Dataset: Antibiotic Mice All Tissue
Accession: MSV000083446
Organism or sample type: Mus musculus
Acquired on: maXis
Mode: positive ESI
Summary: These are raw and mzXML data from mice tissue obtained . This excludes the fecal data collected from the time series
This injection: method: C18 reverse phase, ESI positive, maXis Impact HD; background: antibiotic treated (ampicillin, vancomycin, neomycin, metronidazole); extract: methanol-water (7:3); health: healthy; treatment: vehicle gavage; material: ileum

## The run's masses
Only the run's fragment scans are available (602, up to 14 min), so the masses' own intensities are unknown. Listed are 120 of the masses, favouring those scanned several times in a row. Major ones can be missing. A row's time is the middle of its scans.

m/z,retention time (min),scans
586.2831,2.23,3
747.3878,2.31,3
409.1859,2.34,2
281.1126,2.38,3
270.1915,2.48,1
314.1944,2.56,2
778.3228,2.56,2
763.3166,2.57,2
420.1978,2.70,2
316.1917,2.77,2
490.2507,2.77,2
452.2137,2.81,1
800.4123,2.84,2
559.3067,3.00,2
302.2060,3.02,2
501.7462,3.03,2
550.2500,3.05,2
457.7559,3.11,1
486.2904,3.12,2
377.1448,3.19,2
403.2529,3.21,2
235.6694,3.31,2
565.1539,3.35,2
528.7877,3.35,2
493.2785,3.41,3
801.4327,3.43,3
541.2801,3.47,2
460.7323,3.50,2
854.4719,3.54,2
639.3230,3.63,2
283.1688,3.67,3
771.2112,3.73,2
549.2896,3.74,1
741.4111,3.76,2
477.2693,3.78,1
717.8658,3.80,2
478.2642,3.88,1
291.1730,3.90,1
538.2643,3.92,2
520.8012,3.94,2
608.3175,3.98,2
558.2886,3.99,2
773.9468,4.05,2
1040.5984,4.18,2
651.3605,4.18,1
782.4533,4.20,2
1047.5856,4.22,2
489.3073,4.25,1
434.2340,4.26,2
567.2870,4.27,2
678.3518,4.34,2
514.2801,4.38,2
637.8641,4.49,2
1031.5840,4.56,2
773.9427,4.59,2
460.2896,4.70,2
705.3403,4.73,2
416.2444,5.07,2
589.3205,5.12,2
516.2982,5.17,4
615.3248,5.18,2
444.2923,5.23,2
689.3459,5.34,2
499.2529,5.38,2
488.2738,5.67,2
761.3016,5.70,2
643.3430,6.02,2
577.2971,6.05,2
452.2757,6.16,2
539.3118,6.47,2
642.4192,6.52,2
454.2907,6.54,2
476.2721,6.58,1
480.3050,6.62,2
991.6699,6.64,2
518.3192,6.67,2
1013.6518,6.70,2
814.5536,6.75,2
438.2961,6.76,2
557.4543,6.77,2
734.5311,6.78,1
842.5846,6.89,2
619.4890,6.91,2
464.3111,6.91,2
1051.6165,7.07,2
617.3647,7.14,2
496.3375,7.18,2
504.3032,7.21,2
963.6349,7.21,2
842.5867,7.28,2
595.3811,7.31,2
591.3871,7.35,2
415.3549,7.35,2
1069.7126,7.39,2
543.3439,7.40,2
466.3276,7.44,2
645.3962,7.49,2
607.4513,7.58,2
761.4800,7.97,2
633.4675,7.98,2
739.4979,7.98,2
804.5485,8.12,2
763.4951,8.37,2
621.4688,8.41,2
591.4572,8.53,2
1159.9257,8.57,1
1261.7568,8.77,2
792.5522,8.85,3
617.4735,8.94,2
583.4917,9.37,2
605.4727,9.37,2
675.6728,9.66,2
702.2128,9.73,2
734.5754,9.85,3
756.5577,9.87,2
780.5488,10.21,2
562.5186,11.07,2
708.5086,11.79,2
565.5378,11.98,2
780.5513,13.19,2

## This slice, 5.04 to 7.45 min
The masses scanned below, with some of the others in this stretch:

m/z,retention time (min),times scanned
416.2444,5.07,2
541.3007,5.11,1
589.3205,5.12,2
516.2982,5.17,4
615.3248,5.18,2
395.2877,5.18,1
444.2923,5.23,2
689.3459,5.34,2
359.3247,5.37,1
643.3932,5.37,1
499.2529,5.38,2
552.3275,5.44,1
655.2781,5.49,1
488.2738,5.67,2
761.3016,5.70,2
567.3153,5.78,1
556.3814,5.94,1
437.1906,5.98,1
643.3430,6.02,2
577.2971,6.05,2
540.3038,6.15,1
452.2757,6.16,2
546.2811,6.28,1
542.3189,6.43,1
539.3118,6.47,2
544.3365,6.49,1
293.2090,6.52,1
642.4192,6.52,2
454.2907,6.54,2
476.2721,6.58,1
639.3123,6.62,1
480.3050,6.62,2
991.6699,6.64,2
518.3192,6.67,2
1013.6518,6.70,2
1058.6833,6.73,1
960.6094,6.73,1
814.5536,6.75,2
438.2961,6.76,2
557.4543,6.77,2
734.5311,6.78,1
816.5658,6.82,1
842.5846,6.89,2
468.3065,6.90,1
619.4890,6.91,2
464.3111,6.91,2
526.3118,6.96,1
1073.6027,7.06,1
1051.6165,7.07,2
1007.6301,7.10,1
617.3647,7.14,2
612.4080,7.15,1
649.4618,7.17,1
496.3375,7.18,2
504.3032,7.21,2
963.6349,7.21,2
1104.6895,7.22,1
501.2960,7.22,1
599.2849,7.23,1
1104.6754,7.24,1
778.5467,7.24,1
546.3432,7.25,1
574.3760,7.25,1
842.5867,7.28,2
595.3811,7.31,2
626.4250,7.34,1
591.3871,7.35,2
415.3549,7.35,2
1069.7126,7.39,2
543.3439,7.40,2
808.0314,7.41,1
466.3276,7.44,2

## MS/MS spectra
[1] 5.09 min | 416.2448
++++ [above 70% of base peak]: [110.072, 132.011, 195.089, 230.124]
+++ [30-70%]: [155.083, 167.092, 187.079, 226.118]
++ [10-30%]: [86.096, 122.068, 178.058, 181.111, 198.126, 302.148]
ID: Low-mass fragments fit 86.096 C5H12N+. Commonly read as 86.096 (leucine or isoleucine immonium), though other structures fit. No formula scored well. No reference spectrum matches.

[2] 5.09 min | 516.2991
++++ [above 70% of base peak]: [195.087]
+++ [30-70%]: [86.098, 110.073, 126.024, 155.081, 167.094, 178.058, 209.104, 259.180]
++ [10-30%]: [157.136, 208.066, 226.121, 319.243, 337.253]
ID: Composition C26H46NO7S+; not identified further. This scan alone may not settle the call.

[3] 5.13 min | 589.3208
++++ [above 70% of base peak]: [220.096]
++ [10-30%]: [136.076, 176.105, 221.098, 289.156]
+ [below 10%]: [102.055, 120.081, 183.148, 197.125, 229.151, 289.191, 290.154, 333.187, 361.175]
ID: Low-mass fragments fit 136.076 C8H10NO+, 120.081 C8H10N+, 102.055 C4H8NO2+. No formula scored well. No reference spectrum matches.

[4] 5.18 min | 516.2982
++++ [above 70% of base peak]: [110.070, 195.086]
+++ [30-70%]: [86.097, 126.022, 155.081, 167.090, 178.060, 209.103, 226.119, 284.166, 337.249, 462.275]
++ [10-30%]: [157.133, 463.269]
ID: Composition C26H46NO7S+; not identified further. This scan alone may not settle the call.

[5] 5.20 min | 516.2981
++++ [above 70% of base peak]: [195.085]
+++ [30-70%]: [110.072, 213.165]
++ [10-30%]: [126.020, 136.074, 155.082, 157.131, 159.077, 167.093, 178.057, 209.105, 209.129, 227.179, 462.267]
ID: Tentative composition C26H46NO7S+. Estimated probability 0.54. Class: Steroids and steroid derivatives.
Assigned peaks:
  167.093 C9H13NO2+•
  195.085 C7H15O6+
  209.105 C11H15NO3+•
  227.179 C17H23+
  462.267 C26H40NO4S+ loss of 3 H2O
Possible structures for C26H45NO7S [M+H]+ (probability):
  CC(CCC(=O)NCCS(=O)(=O)O)C1CCC2C3CC(O)C4CC(O)CCC4(C)C3CC(O)C12C (5%)
  CC(CCC(=O)NCCS(=O)(=O)O)C1CCC2C3(O)CCC4CC(O)CCC4(C)C3CC(O)C12C (4%)
  taurohyocholic acid, CC(CCC(=O)NCCS(=O)(=O)O)C1CCC2C3C(O)C(O)C4CC(O)CCC4(C)C3CCC12C (3%)
  other (88%)

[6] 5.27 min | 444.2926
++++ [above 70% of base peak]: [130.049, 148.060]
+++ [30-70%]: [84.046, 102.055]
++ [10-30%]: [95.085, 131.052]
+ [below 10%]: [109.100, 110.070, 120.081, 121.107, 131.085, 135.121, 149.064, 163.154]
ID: Tentatively 2-(17-carboxyheptadecanoylamino)pentanedioic acid, O=C(O)CCCCCCCCCCCCCCCCC(=O)NC(CCC(=O)O)C(=O)O or a related isomer (C23H41NO7, [M+H]+). This scan alone may not settle the call. Estimated probability 0.61.
Assigned peaks:
  95.085 C7H11+
  102.055 C4H8NO2+
  109.100 C8H13+
  120.081 C8H10N+
  130.049 C5H8NO3+
  131.085 C10H11+
  148.060 C5H10NO4+

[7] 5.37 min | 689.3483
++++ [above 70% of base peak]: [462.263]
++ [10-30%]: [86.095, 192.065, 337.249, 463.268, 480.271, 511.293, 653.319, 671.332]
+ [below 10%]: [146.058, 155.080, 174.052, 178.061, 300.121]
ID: Low-mass fragments fit 86.095 C5H12N+. No formula scored well. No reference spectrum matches.

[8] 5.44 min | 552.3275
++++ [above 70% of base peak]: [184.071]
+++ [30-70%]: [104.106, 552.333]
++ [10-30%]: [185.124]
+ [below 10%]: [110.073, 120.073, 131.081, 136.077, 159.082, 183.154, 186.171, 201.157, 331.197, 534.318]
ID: Low-mass fragments fit 131.081 C5H11N2O2+, 104.106 C5H14NO+. Commonly read as 104.106 (choline), though other structures fit. No formula scored well. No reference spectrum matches.

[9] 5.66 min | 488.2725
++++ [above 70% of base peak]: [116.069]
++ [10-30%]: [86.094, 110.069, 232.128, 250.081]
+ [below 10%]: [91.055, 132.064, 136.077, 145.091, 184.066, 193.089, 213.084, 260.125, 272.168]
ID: C26H38N3O6+; most likely C26H37N3O6 as [M+H]+. No structure assigned. Estimated probability 0.71. Class: Carboxylic acids and derivatives. This scan alone may not settle the call.
Assigned peaks:
  116.069 C5H10NO2+
  132.064 C5H10NO3+
  232.128 C9H18N3O4+
  250.081 C11H12N3O4+

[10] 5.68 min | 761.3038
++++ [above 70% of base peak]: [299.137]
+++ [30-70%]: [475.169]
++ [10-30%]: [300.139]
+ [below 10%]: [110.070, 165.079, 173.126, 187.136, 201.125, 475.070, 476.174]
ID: Tentative composition C39H45N4O12+. Estimated probability 0.69.
Assigned peaks:
  299.137 C17H19N2O3+
  475.169 C23H27N2O9+

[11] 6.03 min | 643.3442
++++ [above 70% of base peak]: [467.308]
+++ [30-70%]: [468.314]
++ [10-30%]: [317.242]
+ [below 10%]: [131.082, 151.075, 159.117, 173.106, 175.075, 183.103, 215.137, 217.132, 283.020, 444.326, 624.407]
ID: Tentative composition C34H52NaO10+. This scan alone may not settle the call. Much of the strong signal is not assigned to this ion.

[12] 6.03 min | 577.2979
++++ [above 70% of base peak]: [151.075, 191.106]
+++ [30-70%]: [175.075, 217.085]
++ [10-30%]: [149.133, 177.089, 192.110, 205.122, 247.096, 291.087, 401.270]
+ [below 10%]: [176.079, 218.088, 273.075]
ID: Tentative composition C31H45O10+. Estimated probability 0.63.
Assigned peaks:
  151.075 C9H11O2+
  175.075 C11H11O2+
  191.106 C12H15O2+
  205.122 C13H17O2+
  217.085 C13H13O3+
  247.096 C14H15O4+
  273.075 C15H13O5+
  291.087 C15H15O6+

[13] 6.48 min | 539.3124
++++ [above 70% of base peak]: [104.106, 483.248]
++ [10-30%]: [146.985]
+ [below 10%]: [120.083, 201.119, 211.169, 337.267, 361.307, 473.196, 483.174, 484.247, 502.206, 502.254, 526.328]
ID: Precursor loses C4H8 to 483.248. Low-mass fragments fit 104.106 C5H14NO+. Commonly read as 104.106 (choline), though other structures fit. No formula scored well. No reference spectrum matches.

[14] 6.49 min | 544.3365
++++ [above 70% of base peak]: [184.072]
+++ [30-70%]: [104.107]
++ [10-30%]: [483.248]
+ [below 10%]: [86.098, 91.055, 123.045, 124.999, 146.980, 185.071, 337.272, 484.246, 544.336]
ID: Probably LPC 20:4, C28H50NO7P, as [M+H]+. Estimated probability 0.72.
Assigned peaks:
  104.107 C5H14NO+
  124.999 C2H6O4P+
  184.072 C5H15NO4P+
  544.336 C28H51NO7P+ precursor

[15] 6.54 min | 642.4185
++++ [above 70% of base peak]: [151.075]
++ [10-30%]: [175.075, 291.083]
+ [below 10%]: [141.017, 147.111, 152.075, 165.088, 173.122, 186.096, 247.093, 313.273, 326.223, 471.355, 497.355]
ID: Tentative composition C34H60NO10+. Estimated probability 0.52.
Assigned peaks:
  151.075 C9H11O2+
  175.075 C11H11O2+
  313.273 C19H37O3+

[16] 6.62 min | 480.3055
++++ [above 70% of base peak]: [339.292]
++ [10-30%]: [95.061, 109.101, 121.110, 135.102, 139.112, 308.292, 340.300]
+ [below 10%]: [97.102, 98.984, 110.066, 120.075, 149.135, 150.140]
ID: Composition C23H47NO7P+; not identified further.

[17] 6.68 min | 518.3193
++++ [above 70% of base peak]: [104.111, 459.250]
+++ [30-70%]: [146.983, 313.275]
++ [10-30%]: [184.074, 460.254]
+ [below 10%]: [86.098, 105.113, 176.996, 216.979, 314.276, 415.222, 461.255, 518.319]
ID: Composition C24H50NNaO7P+; not identified further. This scan alone may not settle the call.

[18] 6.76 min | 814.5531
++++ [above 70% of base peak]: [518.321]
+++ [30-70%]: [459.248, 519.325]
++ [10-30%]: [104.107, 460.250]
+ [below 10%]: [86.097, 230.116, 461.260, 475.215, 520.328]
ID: Tentative composition C44H81NO10P+. This scan alone may not settle the call. Estimated probability 0.73.
Assigned peaks:
  104.107 C5H14NO+
  459.248 C23H40O7P+
  518.321 C26H49NO7P+

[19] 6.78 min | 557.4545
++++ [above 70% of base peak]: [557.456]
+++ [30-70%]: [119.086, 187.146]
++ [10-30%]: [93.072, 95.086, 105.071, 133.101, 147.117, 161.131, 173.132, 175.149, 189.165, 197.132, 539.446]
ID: Tentative composition C36H61O4+. This scan alone may not settle the call.

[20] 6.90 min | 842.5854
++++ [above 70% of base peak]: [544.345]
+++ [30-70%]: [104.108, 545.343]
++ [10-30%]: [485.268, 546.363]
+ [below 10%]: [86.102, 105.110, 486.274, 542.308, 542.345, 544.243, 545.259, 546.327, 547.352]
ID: Tentative composition C46H85NO10P+.

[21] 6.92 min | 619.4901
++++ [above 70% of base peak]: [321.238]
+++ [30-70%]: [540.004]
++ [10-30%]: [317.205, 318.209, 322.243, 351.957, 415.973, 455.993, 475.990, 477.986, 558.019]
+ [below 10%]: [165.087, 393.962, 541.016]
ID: Composition C36H68NaO6+; not identified further. Much of the strong signal is not assigned to this ion.

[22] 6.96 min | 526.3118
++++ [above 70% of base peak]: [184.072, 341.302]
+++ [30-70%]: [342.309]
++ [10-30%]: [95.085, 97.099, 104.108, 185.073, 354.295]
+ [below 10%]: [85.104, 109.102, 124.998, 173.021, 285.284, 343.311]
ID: A weak lead: LPS 18:0, C24H48NO9P, [M+H]+. Estimated probability 0.54.
Assigned peaks:
  95.085 C7H11+
  104.108 C5H14NO+
  124.998 C2H6O4P+
  173.021 C3H10O6P+
  184.072 C5H15NO4P+
  341.302 C21H41O3+

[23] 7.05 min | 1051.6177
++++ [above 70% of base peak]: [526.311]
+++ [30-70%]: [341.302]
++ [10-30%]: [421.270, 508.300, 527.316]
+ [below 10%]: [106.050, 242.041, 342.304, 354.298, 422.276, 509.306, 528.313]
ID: Composition C48H97N2O18P2+; not identified further. Much of the strong signal is not assigned to this ion.

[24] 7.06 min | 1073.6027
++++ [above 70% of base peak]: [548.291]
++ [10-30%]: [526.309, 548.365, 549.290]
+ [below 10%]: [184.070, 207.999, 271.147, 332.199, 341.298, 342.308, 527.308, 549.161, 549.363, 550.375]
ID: Tentative composition C48H96N2NaO18P2+. This scan alone may not settle the call. Much of the strong signal is not assigned to this ion.

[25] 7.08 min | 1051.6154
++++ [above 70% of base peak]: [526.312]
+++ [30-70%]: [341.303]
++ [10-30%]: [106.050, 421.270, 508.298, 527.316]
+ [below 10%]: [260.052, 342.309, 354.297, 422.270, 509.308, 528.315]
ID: Composition C48H97N2O18P2+; not identified further. Much of the strong signal is not assigned to this ion.

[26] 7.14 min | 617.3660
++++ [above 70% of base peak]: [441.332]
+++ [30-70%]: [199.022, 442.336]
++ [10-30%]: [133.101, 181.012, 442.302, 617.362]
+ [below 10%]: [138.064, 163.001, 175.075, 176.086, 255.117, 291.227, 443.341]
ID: C33H54NaO9+; most likely C33H54O9 as [M+Na]+. No structure assigned. Estimated probability 0.77.
Assigned peaks:
  133.101 C10H13+
  175.075 C11H11O2+
  181.012 C8H5O5+
  255.117 C20H15+
  291.227 C17H32NaO2+
  441.332 C27H46NaO3+
  442.302 C26H43NaO4+•
  617.362 C33H54NaO9+ precursor

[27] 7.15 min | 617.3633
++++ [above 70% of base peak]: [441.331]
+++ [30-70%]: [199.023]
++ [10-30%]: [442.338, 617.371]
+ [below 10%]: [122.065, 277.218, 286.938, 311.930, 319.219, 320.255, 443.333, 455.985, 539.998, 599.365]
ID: C33H54NaO9+; most likely C33H54O9 as [M+Na]+. No structure assigned. Estimated probability 0.78.
Assigned peaks:
  199.023 C8H7O6+
  441.331 C27H46NaO3+
  442.338 C27H47NaO3+•
  617.371 C33H54NaO9+ precursor

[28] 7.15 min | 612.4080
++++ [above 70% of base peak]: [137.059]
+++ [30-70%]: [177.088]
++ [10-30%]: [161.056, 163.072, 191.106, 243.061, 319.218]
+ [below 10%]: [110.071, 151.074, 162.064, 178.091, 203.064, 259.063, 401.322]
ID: Elutes with scan 26, and the two masses fit one molecule, C33H54O9, as [M+Na]+ there and [M+NH4]+ here. That would make the ion C33H58NO9+.
Assigned peaks:
  137.059 C8H9O2+
  151.074 C9H11O2+
  191.106 C12H15O2+

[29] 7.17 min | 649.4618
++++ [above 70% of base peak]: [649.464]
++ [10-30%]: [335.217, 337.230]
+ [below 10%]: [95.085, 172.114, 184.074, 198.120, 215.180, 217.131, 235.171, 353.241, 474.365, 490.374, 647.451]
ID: Low-mass fragments fit 95.085 C7H11+. No formula scored well. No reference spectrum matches.

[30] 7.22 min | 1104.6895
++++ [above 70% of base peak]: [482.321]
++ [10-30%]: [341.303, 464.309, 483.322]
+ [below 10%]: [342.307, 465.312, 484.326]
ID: Probably LPC 20:4, C28H50NO7P, as [2M+NH4]+. Another ion of the same compound would help confirm this. Estimated probability 0.73.
Assigned peaks:
  341.303 C21H41O3+

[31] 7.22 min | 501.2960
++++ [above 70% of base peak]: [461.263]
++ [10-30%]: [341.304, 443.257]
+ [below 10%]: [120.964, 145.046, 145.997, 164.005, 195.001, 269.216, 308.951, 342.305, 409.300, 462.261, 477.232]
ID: Tentative composition C24H47NaO7P+. Another ion of the same compound would help confirm this. Estimated probability 0.84.
Assigned peaks:
  195.001 C3H9NaO6P+
  341.304 C21H41O3+

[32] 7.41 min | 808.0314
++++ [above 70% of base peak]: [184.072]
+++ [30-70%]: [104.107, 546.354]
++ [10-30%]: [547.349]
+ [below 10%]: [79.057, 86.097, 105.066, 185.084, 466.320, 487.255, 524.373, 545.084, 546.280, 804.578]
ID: Low-mass fragments fit 104.107 C5H14NO+, 86.097 C5H12N+. Commonly read as 104.107 (choline), though other structures fit. No formula scored well. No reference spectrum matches.

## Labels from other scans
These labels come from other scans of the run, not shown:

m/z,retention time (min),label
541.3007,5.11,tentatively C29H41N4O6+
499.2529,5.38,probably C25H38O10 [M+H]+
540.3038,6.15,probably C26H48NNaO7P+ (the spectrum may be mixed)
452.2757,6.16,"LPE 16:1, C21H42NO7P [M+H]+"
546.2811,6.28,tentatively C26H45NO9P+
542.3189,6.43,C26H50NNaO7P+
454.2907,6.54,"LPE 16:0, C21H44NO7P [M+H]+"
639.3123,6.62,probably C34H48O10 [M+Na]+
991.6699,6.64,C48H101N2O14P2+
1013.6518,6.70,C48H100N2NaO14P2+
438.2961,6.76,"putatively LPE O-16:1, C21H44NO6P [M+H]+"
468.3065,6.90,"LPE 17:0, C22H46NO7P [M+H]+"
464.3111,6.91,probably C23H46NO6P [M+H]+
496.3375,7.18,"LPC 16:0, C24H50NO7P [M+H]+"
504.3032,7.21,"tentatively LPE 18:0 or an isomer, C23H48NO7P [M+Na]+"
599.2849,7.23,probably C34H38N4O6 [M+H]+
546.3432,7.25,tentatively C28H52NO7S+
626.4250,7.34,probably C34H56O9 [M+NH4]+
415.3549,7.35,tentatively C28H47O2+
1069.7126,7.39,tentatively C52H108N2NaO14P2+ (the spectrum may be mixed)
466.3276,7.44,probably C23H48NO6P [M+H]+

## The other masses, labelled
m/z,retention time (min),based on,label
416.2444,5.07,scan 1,unknown
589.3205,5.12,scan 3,unknown
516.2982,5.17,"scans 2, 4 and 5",probably C26H46NO7S+
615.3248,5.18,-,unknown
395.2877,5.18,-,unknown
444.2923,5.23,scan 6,"tentatively 2-(17-carboxyheptadecanoylamino)pentanedioic acid or an isomer, C23H41NO7 [M+H]+"
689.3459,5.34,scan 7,unknown
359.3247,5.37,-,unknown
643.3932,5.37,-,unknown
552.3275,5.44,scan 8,unknown
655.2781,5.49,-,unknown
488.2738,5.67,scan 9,probably C26H37N3O6 [M+H]+
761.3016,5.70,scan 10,tentatively C39H45N4O12+
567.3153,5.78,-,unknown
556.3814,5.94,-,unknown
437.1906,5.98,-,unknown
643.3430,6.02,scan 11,tentatively C34H52NaO10+ (the spectrum may be mixed)
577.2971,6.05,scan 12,tentatively C31H45O10+
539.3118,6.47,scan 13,unknown
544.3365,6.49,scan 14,"likely LPC 20:4, C28H50NO7P [M+H]+"
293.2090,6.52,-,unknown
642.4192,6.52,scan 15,tentatively C34H60NO10+
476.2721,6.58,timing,probably [M+Na]+ of the molecule that gives 454.2907 (LPE 16:0)
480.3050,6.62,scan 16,probably C23H47NO7P+
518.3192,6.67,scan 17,probably C24H50NNaO7P+
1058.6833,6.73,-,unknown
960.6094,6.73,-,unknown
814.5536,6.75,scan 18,tentatively C44H81NO10P+
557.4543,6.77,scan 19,tentatively C36H61O4+
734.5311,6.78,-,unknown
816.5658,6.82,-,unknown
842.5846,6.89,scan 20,tentatively C46H85NO10P+
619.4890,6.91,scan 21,probably C36H68NaO6+ (the spectrum may be mixed)
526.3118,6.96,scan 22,"tentatively LPS 18:0, C24H48NO9P [M+H]+"
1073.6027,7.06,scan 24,tentatively C48H96N2NaO18P2+ (the spectrum may be mixed)
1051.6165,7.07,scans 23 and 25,probably C48H97N2O18P2+ (the spectrum may be mixed)
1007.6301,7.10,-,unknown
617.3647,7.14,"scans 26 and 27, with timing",probably [M+Na]+ of the molecule that gives 612.4080 (C33H54O9)
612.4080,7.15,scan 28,probably C33H54O9 [M+NH4]+
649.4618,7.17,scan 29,unknown
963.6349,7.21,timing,probably [2M+H]+ of the molecule that gives 504.3032 (tentatively LPE 18:0 or an isomer)
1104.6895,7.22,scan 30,"likely LPC 20:4, C28H50NO7P [2M+NH4]+"
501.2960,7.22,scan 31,tentatively C24H47NaO7P+
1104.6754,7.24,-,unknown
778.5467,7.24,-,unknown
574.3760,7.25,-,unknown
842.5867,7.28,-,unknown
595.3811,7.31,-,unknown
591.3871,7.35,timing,probably [M+H-H2O]+ of the molecule that gives 626.4250 (C34H56O9)
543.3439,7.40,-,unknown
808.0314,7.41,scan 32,unknown

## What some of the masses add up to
- At 6.54 min, 2 masses probably come from one molecule, LPE 16:0 (C21H44NO7P): 454.2907 [M+H]+ and 476.2721 [M+Na]+.
- At 7.15 min, 2 masses probably come from one molecule, C33H54O9: 612.4080 [M+NH4]+ and 617.3647 [M+Na]+.
- At 7.21 min, 2 masses probably come from one molecule, tentatively LPE 18:0 or an isomer (C23H48NO7P): 504.3032 [M+Na]+ and 963.6349 [2M+H]+.
- At 7.34 min, 2 masses probably come from one molecule, C34H56O9: 626.4250 [M+NH4]+ and 591.3871 [M+H-H2O]+.